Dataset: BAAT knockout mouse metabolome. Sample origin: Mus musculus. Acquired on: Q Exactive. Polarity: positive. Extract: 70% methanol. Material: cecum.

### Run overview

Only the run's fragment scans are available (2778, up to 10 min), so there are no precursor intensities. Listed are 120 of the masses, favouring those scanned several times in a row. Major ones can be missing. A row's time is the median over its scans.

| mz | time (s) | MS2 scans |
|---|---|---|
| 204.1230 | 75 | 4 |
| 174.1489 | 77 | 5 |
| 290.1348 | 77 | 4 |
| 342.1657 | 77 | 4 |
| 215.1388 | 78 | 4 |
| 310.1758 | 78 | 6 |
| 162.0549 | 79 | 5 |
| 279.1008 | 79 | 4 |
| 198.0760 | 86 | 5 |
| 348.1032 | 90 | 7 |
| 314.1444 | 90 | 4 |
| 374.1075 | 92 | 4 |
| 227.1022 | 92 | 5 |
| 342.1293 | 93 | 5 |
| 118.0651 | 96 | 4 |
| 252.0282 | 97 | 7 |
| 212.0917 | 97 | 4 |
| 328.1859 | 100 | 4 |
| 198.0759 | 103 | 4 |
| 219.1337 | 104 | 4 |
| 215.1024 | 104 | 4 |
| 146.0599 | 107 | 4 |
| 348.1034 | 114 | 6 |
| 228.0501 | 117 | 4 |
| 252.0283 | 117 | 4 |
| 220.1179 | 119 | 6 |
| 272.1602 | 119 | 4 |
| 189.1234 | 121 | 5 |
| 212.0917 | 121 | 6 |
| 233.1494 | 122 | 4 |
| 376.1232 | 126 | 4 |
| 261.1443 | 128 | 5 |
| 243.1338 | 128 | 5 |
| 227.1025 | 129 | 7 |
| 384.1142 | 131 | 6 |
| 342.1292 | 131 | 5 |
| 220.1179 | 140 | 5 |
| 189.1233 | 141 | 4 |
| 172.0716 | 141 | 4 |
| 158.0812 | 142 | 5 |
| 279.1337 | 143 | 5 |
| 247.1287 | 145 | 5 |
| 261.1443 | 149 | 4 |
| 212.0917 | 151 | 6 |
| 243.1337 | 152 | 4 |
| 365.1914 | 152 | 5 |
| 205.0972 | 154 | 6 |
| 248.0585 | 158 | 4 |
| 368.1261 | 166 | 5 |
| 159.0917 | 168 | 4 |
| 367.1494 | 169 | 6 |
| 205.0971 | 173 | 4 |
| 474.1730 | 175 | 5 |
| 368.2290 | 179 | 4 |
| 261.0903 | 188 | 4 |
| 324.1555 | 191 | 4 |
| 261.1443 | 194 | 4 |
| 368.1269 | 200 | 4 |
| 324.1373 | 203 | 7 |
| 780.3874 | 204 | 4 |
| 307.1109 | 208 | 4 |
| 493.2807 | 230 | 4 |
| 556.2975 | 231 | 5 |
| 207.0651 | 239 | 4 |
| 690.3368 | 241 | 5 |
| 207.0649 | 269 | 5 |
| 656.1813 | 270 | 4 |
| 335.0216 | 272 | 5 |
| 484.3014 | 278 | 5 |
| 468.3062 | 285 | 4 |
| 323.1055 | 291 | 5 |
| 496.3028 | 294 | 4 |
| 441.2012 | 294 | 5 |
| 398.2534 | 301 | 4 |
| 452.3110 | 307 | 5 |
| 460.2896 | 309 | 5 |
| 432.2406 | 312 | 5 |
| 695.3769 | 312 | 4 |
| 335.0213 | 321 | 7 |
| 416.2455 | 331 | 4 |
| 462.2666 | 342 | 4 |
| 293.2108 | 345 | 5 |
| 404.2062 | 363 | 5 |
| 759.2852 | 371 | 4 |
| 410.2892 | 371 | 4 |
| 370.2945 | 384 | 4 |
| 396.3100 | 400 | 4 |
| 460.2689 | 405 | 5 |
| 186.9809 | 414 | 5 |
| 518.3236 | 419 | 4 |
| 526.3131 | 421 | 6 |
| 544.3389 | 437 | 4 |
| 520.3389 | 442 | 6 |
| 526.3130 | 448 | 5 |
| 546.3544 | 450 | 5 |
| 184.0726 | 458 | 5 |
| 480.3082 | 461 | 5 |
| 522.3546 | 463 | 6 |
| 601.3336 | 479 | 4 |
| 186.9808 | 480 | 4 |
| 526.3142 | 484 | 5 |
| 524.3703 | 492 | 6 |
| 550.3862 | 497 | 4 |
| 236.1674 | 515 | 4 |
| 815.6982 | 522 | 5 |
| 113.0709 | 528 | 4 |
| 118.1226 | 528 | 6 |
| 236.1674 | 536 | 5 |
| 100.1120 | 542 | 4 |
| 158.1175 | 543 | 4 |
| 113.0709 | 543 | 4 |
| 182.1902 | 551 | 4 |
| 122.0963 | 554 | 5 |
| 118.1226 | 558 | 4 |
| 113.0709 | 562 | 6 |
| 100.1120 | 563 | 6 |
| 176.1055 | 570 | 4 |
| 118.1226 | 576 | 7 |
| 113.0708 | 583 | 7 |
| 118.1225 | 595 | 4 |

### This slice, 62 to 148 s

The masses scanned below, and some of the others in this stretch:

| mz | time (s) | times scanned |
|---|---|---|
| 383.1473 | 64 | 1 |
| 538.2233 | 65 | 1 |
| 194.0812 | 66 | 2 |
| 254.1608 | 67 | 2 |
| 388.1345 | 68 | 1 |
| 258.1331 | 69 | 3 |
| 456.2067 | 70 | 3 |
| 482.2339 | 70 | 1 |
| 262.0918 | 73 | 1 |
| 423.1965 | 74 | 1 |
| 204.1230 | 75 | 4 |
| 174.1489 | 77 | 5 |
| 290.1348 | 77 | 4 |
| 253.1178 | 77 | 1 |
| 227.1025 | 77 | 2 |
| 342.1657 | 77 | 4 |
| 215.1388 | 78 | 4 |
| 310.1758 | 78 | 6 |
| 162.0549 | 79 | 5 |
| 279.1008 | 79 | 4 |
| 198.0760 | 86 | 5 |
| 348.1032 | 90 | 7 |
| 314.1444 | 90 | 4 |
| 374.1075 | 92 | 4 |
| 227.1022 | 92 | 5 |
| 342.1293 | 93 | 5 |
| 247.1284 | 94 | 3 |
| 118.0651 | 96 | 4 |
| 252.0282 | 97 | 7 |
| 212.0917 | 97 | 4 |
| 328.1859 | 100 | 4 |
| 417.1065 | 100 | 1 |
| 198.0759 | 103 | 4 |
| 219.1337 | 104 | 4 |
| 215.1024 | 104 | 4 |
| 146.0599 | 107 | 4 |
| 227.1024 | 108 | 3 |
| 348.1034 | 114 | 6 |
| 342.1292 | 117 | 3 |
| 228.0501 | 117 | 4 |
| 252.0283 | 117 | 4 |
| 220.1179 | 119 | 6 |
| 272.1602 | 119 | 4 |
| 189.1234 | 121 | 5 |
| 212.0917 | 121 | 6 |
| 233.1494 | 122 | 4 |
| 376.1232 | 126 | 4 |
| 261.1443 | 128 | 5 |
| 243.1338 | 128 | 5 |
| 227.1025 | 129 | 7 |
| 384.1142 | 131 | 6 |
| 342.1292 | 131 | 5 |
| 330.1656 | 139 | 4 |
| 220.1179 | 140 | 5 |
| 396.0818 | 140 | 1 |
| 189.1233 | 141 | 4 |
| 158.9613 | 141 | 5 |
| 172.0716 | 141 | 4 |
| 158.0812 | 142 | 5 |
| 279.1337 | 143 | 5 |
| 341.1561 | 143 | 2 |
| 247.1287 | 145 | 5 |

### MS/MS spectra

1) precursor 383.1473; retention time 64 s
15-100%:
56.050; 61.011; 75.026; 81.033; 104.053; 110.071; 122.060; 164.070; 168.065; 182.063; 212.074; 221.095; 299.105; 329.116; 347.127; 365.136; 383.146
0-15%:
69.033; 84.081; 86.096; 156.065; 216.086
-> Likely formula C14H26N2O8S ([M+H]+, ion C14H27N2O8S+). Estimated probability 0.91. Likely class: Carboxylic acids and derivatives.
Annotated peaks: 56.050 C3H6N+; 61.011 C2H5S+; 69.033 C4H5O+; 75.026 C3H7S+; 81.033 C5H5O+; 84.081 C5H10N+; 86.096 C5H12N+; 104.053 C4H10NS+; 122.060 C7H8NO+; 156.065 C7H10NO3+; 164.070 C9H10NO2+; 168.065 C8H10NO3+; 182.063 C9H12NOS+; 216.086 C9H14NO5+; 221.095 C8H17N2O3S+; 299.105 C13H19N2O4S+; 329.116 C14H21N2O5S+ (3 H2O lost); 347.127 C14H23N2O6S+ (2 H2O lost); 383.146 C14H27N2O8S+ precursor
Chance of each structure for C14H26N2O8S [M+H]+: CSCCC(NCC(=O)C(O)C(O)C(O)CO)C(=O)NC(C)C(=O)O (in silico), p=0.09; CSCCC(NC(=O)C(C)NCC(=O)C(O)C(O)C(O)CO)C(=O)O (in silico), p=0.03; not listed, p=0.88

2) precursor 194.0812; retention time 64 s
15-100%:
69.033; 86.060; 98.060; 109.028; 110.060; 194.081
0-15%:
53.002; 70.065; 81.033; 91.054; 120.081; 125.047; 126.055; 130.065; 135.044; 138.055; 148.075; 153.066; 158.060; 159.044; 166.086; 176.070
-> The ion is C10H12NO3+. Estimated probability 1.00.
Annotated peaks: 53.002 C3HO+; 69.033 C4H5O+; 70.065 C4H8N+; 81.033 C5H5O+; 86.060 C4H8NO+; 91.054 C7H7+; 98.060 C5H8NO+ (C5H4O2 lost); 109.028 C6H5O2+ (C4H7NO lost); 110.060 C6H8NO+ (C4H4O2 lost); 120.081 C8H10N+ (C2H2O3 lost); 126.055 C6H8NO2+ (C4H4O lost); 130.065 C9H8N+ (CH2O2 + H2O lost); 135.044 C8H7O2+ (C2H5NO lost); 138.055 C7H8NO2+ (C3H4O lost); 148.075 C9H10NO+ (CH2O2 lost); 158.060 C10H8NO+ (2 H2O lost); 159.044 C10H7O2+ (H2O + NH3 lost); 166.086 C9H12NO2+ (CO lost); 176.070 C10H10NO2+ (H2O lost); 194.081 C10H12NO3+ precursor

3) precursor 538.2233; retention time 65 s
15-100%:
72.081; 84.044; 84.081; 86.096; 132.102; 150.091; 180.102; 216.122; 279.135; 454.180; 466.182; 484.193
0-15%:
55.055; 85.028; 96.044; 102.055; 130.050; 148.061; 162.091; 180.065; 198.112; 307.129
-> Ion formula probably C21H36N3O13+. Estimated probability 0.52.
Annotated peaks: 55.055 C4H7+; 72.081 C4H10N+; 84.044 C4H6NO+; 84.081 C5H10N+; 85.028 C4H5O2+; 86.096 C5H12N+; 96.044 C5H6NO+; 102.055 C4H8NO2+; 130.050 C5H8NO3+; 132.102 C6H14NO2+; 148.061 C5H10NO4+; 150.091 C9H12NO+; 162.091 C10H12NO+; 180.065 C9H10NO3+; 180.102 C10H14NO2+; 198.112 C10H16NO3+; 216.122 C10H18NO4+; 454.180 C20H28N3O9+; 466.182 C21H28N3O9+; 484.193 C21H30N3O10+ (3 H2O lost)

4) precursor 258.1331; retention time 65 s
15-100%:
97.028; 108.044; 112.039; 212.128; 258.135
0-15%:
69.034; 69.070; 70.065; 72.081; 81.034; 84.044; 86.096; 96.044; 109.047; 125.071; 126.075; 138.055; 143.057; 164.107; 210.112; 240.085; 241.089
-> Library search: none. Tentative formulas, best first: C12H20NO5+ 0.88. Top candidate: [M+H]+ of C12H19NO5. Under C12H20NO5+: fragments: 212.128 C11H18NO3+, 210.112 C11H16NO3+, 164.107 C10H14NO+, 138.055 C7H8NO2+, 112.039 C5H6NO2+, 108.044 C6H6NO+, 97.028 C5H5O2+, 96.044 C5H6NO+, 86.096 C5H12N+, 84.044 C4H6NO+, 81.034 C5H5O+, 72.081 C4H10N+, 70.065 C4H8N+, 69.070 C5H9+, 69.034 C4H5O+. Neutral losses: CH2O2 to 212.128.

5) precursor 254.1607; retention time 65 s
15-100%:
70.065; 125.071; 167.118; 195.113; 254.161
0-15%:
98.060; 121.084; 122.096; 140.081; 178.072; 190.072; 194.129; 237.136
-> The ion is C11H20N5O2+. Estimated probability 1.00. Likely class: Carboxylic acids and derivatives.
Annotated peaks: 70.065 C4H8N+; 98.060 C5H8NO+; 125.071 C6H9N2O+; 167.118 C9H15N2O+ (C2H5N3O lost); 194.129 C10H16N3O+ (CH4N2O lost); 195.113 C10H15N2O2+ (CH5N3 lost); 254.161 C11H20N5O2+ precursor

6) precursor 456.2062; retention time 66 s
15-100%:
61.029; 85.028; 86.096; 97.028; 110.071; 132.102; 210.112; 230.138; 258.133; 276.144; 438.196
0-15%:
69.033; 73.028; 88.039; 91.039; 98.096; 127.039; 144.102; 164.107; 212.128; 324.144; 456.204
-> The ion is C18H34NO12+. Estimated probability 1.00.
Annotated peaks: 61.029 C2H5O2+; 69.033 C4H5O+; 73.028 C3H5O2+; 85.028 C4H5O2+; 86.096 C5H12N+; 88.039 C3H6NO2+; 91.039 C3H7O3+; 97.028 C5H5O2+; 98.096 C6H12N+; 127.039 C6H7O3+; 132.102 C6H14NO2+; 144.102 C7H14NO2+; 164.107 C10H14NO+; 210.112 C11H16NO3+; 212.128 C11H18NO3+; 230.138 C11H20NO4+; 258.133 C12H20NO5+; 276.144 C12H22NO6+; 324.144 C16H22NO6+; 438.196 C18H32NO11+ (H2O lost); 456.204 C18H34NO12+ precursor

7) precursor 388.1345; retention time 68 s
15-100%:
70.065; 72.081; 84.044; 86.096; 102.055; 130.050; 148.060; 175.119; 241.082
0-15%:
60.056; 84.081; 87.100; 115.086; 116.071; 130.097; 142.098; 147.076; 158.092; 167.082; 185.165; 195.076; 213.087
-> Ion formula probably C15H22N3O9+. Estimated probability 0.69.
Annotated peaks: 70.065 C4H8N+; 72.081 C4H10N+; 84.044 C4H6NO+; 84.081 C5H10N+; 86.096 C5H12N+; 102.055 C4H8NO2+; 115.086 C5H11N2O+; 116.071 C5H10NO2+; 130.050 C5H8NO3+; 130.097 C5H12N3O+; 142.098 C6H12N3O+; 147.076 C5H11N2O3+; 148.060 C5H10NO4+; 158.092 C6H12N3O2+; 167.082 C8H11N2O2+; 195.076 C9H11N2O3+; 213.087 C9H13N2O4+; 241.082 C10H13N2O5+
Chance of each structure for C15H21N3O9 [M+H]+: O=C(O)CCC(NC(=O)C(CCC(=O)O)NC(=O)C1CCC(=O)N1)C(=O)O (in silico), p=0.11; not listed, p=0.89

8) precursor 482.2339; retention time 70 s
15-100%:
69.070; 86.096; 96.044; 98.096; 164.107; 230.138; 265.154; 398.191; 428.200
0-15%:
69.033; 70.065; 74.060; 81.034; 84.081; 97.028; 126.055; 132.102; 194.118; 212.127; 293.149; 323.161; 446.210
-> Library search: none. Formula: undetermined. By mass alone: 164.107 C10H14NO+, 132.102 C6H14NO2+, 126.055 C6H8NO2+, 98.096 C6H12N+, 97.028 C5H5O2+, 96.044 C5H6NO+, 86.096 C5H12N+, 84.081 C5H10N+, 81.034 C5H5O+, 74.060 C3H8NO+, 70.065 C4H8N+, 69.070 C5H9+, 69.033 C4H5O+.

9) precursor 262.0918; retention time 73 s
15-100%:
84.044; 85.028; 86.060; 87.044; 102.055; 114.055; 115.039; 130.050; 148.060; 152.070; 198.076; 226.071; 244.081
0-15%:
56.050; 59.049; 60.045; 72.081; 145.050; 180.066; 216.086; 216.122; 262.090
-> Likely formula C10H15NO7 ([M+H]+, ion C10H16NO7+). Estimated probability 1.00.
Annotated peaks: 56.050 C3H6N+; 59.049 C3H7O+; 60.045 C2H6NO+; 72.081 C4H10N+; 84.044 C4H6NO+; 85.028 C4H5O2+; 86.060 C4H8NO+; 87.044 C4H7O2+; 102.055 C4H8NO2+; 114.055 C5H8NO2+; 115.039 C5H7O3+; 130.050 C5H8NO3+; 145.050 C6H9O4+; 148.060 C5H10NO4+; 152.070 C8H10NO2+; 180.066 C9H10NO3+; 198.076 C9H12NO4+ (CH2O2 + H2O lost); 216.086 C9H14NO5+ (CH2O2 lost); 226.071 C10H12NO5+ (2 H2O lost); 244.081 C10H14NO6+ (H2O lost); 262.090 C10H16NO7+ precursor
Chance of each structure for C10H15NO7 [M+H]+: 2-(4-carboxybutanoylamino)pentanedioic acid, O=C(O)CCCC(=O)NC(CCC(=O)O)C(=O)O (in silico), p=0.20; CC(CC(=O)O)C(=O)NC(CCC(=O)O)C(=O)O, p=0.12; not listed, p=0.68

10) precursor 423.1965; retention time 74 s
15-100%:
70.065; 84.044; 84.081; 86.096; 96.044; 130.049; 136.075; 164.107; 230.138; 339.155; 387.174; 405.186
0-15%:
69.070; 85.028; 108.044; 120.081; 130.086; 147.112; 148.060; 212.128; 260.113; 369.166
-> Likely formula C17H30N2O10 ([M+H]+, ion C17H31N2O10+). Estimated probability 0.93. Likely class: Carboxylic acids and derivatives.
Annotated peaks: 69.070 C5H9+; 70.065 C4H8N+; 84.044 C4H6NO+; 84.081 C5H10N+; 85.028 C4H5O2+; 86.096 C5H12N+; 96.044 C5H6NO+; 108.044 C6H6NO+; 120.081 C8H10N+; 130.049 C5H8NO3+; 130.086 C6H12NO2+; 136.075 C8H10NO+; 147.112 C6H15N2O2+; 148.060 C5H10NO4+; 164.107 C10H14NO+; 212.128 C11H18NO3+; 230.138 C11H20NO4+; 260.113 C11H18NO6+; 339.155 C16H23N2O6+; 369.166 C17H25N2O7+ (3 H2O lost); 405.186 C17H29N2O9+ (H2O lost)
Chance of each structure for C17H30N2O10 [M+H]+: N-Fructosyl isoleucylglutamate, CCC(C)C(NCC1(O)OCC(O)C(O)C1O)C(=O)NC(CCC(=O)O)C(=O)O, p=0.14; CC(C)CC(NCC(=O)C(O)C(O)C(O)CO)C(=O)NC(CCC(=O)O)C(=O)O (in silico), p=0.10; not listed, p=0.76

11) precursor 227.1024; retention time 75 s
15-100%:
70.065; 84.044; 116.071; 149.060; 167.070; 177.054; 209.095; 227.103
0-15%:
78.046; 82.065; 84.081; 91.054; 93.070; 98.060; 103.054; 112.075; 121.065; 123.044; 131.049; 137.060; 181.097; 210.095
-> The ion is C10H15N2O4+. Estimated probability 1.00.
Annotated peaks: 70.065 C4H8N+; 82.065 C5H8N+; 84.044 C4H6NO+; 84.081 C5H10N+; 91.054 C7H7+; 93.070 C7H9+; 98.060 C5H8NO+; 103.054 C8H7+; 112.075 C6H10NO+; 116.071 C5H10NO2+; 121.065 C8H9O+; 123.044 C7H7O2+; 131.049 C9H7O+; 137.060 C8H9O2+ (C2H6N2O2 lost); 149.060 C9H9O2+ (CH6N2O2 lost); 167.070 C9H11O3+ (CH4N2O lost); 181.097 C9H13N2O2+ (CH2O2 lost); 227.103 C10H15N2O4+ precursor

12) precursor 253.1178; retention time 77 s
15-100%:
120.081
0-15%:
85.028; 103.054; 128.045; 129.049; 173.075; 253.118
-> Likely formula C12H16N2O4 ([M+H]+, ion C12H17N2O4+). Estimated probability 0.74.
Annotated peaks: 120.081 C8H10N+; 253.118 C12H17N2O4+ precursor
Chance of each structure for C12H16N2O4 [M+H]+: H-Phe-Ser-OH, NC(Cc1ccccc1)C(=O)NC(CO)C(=O)O, p=0.25; Ser-phe, NC(CO)C(=O)NC(Cc1ccccc1)C(=O)O, p=0.04; not listed, p=0.71

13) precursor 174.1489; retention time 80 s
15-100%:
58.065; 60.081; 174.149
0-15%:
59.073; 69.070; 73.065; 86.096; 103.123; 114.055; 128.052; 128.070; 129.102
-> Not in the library, but it fragments like Valine betaine (CC(C)C(C(=O)[O-])[N+](C)(C)C) offset by +14.0157 = +CH2. Formula C9H19NO2, [M+H]+. Suggests one more CH2 (methylated form or homolog). The link is tentative.
Annotated peaks: 58.065 C3H8N+; 60.081 C3H10N+; 69.070 C5H9+; 73.065 C4H9O+; 86.096 C5H12N+ (C4H8O2 lost); 174.149 C9H20NO2+ precursor

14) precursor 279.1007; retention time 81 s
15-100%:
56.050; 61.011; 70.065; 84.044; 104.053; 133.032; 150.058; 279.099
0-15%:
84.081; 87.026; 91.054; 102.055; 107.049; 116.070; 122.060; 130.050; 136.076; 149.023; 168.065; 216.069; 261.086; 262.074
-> [M+H]+, C10H18N2O5S, CSCCC(N=C(O)CCC(N)C(=O)O)C(=O)O, gamma-Glutamylmethionine [level 2].
Annotated peaks: 56.050 C3H6N+; 61.011 C2H5S+; 84.044 C4H6NO+; 87.026 C4H7S+; 102.055 C4H8NO2+ (piece *CCC(N)C(=O)O); 104.053 C4H10NS+; 122.060 C7H8NO+; 130.050 C5H8NO3+; 133.032 C5H9O2S+ (piece *C(CCSC)C(=O)O); 150.058 C5H12NO2S+; 168.065 C8H10NO3+; 216.069 C9H14NO3S+ (CH5NO2 lost); 262.074 C10H16NO5S+ (NH3 lost); 279.099 C10H19N2O5S+ precursor

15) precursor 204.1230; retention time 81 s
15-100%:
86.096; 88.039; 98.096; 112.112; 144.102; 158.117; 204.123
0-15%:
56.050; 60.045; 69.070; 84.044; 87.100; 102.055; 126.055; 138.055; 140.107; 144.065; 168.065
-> The ion is C9H18NO4+. Estimated probability 1.00.
Annotated peaks: 56.050 C3H6N+; 84.044 C4H6NO+; 86.096 C5H12N+; 88.039 C3H6NO2+; 98.096 C6H12N+; 112.112 C7H14N+ (C2H4O4 lost); 126.055 C6H8NO2+; 138.055 C7H8NO2+; 140.107 C8H14NO+ (CH2O2 + H2O lost); 144.102 C7H14NO2+ (C2H4O2 lost); 158.117 C8H16NO2+ (CH2O2 lost); 204.123 C9H18NO4+ precursor

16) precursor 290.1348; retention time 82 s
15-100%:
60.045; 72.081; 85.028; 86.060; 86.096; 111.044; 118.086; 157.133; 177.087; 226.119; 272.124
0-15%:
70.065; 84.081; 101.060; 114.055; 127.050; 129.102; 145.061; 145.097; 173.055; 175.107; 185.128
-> Likely formula C11H19N3O6 ([M+H]+, ion C11H20N3O6+). Estimated probability 0.94.
Annotated peaks: 60.045 C2H6NO+; 70.065 C4H8N+; 72.081 C4H10N+; 84.081 C5H10N+; 85.028 C4H5O2+; 86.060 C4H8NO+; 86.096 C5H12N+; 101.060 C5H9O2+; 111.044 C6H7O2+; 114.055 C5H8NO2+; 118.086 C5H12NO2+; 127.050 C5H7N2O2+; 129.102 C6H13N2O+; 145.061 C5H9N2O3+; 145.097 C6H13N2O2+; 157.133 C8H17N2O+; 173.055 C6H9N2O4+; 175.107 C7H15N2O3+; 177.087 C6H13N2O4+; 185.128 C9H17N2O2+; 226.119 C10H16N3O3+ (CH2O2 + H2O lost); 272.124 C11H18N3O5+ (H2O lost)
Chance of each structure for C11H19N3O6 [M+H]+: CC(=O)NC(C)C(=O)NC(CO)C(=O)NC(C)C(=O)O (in silico), p=0.22; not listed, p=0.78

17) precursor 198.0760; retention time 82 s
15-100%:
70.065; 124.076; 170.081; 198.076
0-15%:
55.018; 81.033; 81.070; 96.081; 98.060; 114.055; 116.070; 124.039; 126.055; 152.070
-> The ion is C9H12NO4+. Estimated probability 1.00.
Annotated peaks: 55.018 C3H3O+; 70.065 C4H8N+; 81.070 C6H9+; 114.055 C5H8NO2+ (C4H4O2 lost); 116.070 C5H10NO2+ (C4H2O2 lost); 124.039 C6H6NO2+ (C3H6O2 lost); 124.076 C7H10NO+ (C2H2O3 lost); 152.070 C8H10NO2+ (CH2O2 lost); 170.081 C8H12NO3+ (CO lost); 198.076 C9H12NO4+ precursor

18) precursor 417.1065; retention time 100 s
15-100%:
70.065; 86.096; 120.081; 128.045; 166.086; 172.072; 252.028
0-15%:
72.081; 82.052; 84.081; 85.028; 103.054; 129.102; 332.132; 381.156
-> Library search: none. Tentative formulas, best first: C15H21N4O8S+ 0.67. Top candidate: [M+H]+ of C15H20N4O8S. Under C15H21N4O8S+: fragment formulas: 172.072 C6H10N3O3+, 166.086 C9H12NO2+, 129.102 C6H13N2O+, 128.045 C4H6N3O2+, 120.081 C8H10N+, 103.054 C8H7+, 86.096 C5H12N+, 85.028 C4H5O2+, 84.081 C5H10N+, 72.081 C4H10N+, 70.065 C4H8N+.

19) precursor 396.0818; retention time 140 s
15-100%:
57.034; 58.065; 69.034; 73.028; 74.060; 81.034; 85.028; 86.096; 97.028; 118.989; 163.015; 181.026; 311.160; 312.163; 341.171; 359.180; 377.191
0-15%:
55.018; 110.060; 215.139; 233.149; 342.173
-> Ion formula probably C12H24Cl2NO9+. Estimated probability 0.76.
Annotated peaks: 55.018 C3H3O+; 57.034 C3H5O+; 69.034 C4H5O+; 73.028 C3H5O2+; 81.034 C5H5O+; 85.028 C4H5O2+; 97.028 C5H5O2+; 118.989 C4H4ClO2+; 163.015 C6H8ClO3+; 181.026 C6H10ClO4+

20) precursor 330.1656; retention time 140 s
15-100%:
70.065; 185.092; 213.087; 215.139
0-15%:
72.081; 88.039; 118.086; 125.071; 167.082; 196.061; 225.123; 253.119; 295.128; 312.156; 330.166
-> Tentatively Asp-Pro-Val, CC(C)C(NC(=O)C1CCCN1C(=O)C(N)CC(=O)O)C(=O)O or a related isomer (C14H23N3O6, [M+H]+). Estimated probability 0.68. Likely class: Carboxylic acids and derivatives.
Annotated peaks: 70.065 C4H8N+; 72.081 C4H10N+; 88.039 C3H6NO2+; 125.071 C6H9N2O+; 185.092 C8H13N2O3+; 213.087 C9H13N2O4+; 215.139 C10H19N2O3+; 225.123 C11H17N2O3+; 295.128 C14H19N2O5+ (H2O + NH3 lost); 312.156 C14H22N3O5+ (H2O lost); 330.166 C14H24N3O6+ precursor

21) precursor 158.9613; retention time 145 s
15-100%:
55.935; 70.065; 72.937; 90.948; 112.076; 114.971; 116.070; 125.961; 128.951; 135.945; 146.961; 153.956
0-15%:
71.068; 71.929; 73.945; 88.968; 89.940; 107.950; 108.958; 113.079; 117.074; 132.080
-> Likely salt cluster ion. Estimated probability 0.97.

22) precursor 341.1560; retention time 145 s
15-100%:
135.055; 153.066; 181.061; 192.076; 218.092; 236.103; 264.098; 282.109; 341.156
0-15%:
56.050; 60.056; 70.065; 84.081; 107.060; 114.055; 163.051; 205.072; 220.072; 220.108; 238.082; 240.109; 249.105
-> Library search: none. Tentative formulas, best first: C13H21N6O5+ 0.24. By mass alone: 114.055 C5H8NO2+, 107.060 C6H7N2+, 84.081 C5H10N+, 70.065 C4H8N+, 56.050 C3H6N+.

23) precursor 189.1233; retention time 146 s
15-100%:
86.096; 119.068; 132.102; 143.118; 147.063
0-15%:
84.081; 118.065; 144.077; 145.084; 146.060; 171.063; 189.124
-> Tentatively Gly-Ile, CCC(C)C(NC(=O)CN)C(=O)O or a related isomer (C8H16N2O3, [M+H]+). Estimated probability 0.58. Likely class: Carboxylic acids and derivatives.
Annotated peaks: 86.096 C5H12N+; 118.065 C8H8N+; 132.102 C6H14NO2+ (C2H3NO lost); 143.118 C7H15N2O+ (CH2O2 lost); 189.124 C8H17N2O3+ precursor

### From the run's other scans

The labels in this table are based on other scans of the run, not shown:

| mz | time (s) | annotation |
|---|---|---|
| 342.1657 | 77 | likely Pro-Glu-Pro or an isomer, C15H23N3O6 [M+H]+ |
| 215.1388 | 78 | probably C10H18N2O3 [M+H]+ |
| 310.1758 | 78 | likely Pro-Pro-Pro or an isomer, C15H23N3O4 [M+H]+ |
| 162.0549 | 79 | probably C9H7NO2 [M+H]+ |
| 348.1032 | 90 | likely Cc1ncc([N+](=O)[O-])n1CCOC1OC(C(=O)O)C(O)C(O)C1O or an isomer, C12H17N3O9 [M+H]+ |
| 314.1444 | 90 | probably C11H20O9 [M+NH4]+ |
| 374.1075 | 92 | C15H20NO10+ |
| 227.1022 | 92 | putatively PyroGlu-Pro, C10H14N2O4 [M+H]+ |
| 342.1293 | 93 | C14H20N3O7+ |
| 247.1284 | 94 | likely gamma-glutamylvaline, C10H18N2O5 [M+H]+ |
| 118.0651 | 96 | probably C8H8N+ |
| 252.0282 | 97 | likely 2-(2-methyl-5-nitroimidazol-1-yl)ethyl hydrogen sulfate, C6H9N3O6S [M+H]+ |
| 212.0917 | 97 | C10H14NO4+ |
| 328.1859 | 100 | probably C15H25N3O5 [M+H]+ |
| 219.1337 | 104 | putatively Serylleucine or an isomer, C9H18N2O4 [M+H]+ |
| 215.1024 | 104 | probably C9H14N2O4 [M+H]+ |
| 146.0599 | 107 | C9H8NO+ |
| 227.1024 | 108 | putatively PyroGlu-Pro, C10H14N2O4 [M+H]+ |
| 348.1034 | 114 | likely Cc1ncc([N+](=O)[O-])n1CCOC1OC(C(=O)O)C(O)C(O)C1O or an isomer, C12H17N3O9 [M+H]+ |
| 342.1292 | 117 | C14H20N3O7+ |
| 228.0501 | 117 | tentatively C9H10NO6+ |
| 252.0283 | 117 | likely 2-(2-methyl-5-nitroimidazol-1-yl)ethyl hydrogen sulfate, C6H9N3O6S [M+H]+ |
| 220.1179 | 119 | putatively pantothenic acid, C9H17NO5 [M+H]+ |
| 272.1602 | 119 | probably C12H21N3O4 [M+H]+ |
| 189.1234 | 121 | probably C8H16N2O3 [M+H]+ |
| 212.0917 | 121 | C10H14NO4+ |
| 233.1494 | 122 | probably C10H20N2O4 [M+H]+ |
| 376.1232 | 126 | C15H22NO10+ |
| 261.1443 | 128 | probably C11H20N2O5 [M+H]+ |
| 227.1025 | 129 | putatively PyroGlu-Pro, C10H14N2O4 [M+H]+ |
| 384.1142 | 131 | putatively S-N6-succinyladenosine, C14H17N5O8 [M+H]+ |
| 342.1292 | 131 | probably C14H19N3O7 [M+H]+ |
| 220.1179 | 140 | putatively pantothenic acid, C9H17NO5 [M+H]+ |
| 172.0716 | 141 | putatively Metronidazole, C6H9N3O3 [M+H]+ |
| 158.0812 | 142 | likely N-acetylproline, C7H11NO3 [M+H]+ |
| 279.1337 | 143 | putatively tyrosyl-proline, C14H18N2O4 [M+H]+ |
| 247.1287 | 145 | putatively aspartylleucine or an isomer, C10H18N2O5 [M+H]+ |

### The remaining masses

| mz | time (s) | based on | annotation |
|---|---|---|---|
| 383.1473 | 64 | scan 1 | probably C14H26N2O8S [M+H]+ |
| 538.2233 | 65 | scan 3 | tentatively C21H36N3O13+ |
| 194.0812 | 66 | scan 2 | C10H12NO3+ |
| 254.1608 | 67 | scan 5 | C11H20N5O2+ |
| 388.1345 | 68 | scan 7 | tentatively C15H22N3O9+ |
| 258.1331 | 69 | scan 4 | unlabelled |
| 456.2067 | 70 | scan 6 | C18H34NO12+ |
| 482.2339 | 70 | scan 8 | unlabelled |
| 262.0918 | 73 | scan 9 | probably C10H15NO7 [M+H]+ |
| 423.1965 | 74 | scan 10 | probably C17H30N2O10 [M+H]+ |
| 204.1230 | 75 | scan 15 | C9H18NO4+ |
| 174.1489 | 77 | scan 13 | probably C9H19NO2 [M+H]+ |
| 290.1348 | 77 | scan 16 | probably C11H19N3O6 [M+H]+ |
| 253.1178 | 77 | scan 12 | probably C12H16N2O4 [M+H]+ |
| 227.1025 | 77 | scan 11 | C10H15N2O4+ |
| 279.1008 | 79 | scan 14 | putatively gamma-Glutamylmethionine, C10H18N2O5S [M+H]+ |
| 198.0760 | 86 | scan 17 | C9H12NO4+ |
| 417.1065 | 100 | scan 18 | unlabelled |
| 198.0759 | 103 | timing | probably [M+H-NH3]+ of the molecule that gives 215.1024 (C9H14N2O4) |
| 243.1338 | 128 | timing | probably [M+H-H2O]+ of the molecule that gives 261.1443 (C11H20N2O5) |
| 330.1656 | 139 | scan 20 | tentatively Asp-Pro-Val or an isomer, C14H23N3O6 [M+H]+ |
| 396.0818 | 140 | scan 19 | tentatively C12H24Cl2NO9+ |
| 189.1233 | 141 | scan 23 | tentatively Gly-Ile or an isomer, C8H16N2O3 [M+H]+ |
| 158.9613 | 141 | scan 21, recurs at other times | probably a salt cluster ion (perhaps background, or a peak's tail) |
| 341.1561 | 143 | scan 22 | unlabelled |

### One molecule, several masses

- At 104 s, 2 masses probably come from one molecule, C9H14N2O4: 215.1024 [M+H]+ and 198.0759 [M+H-NH3]+.
- At 128 s, 2 masses probably come from one molecule, C11H20N2O5: 261.1443 [M+H]+ and 243.1338 [M+H-H2O]+.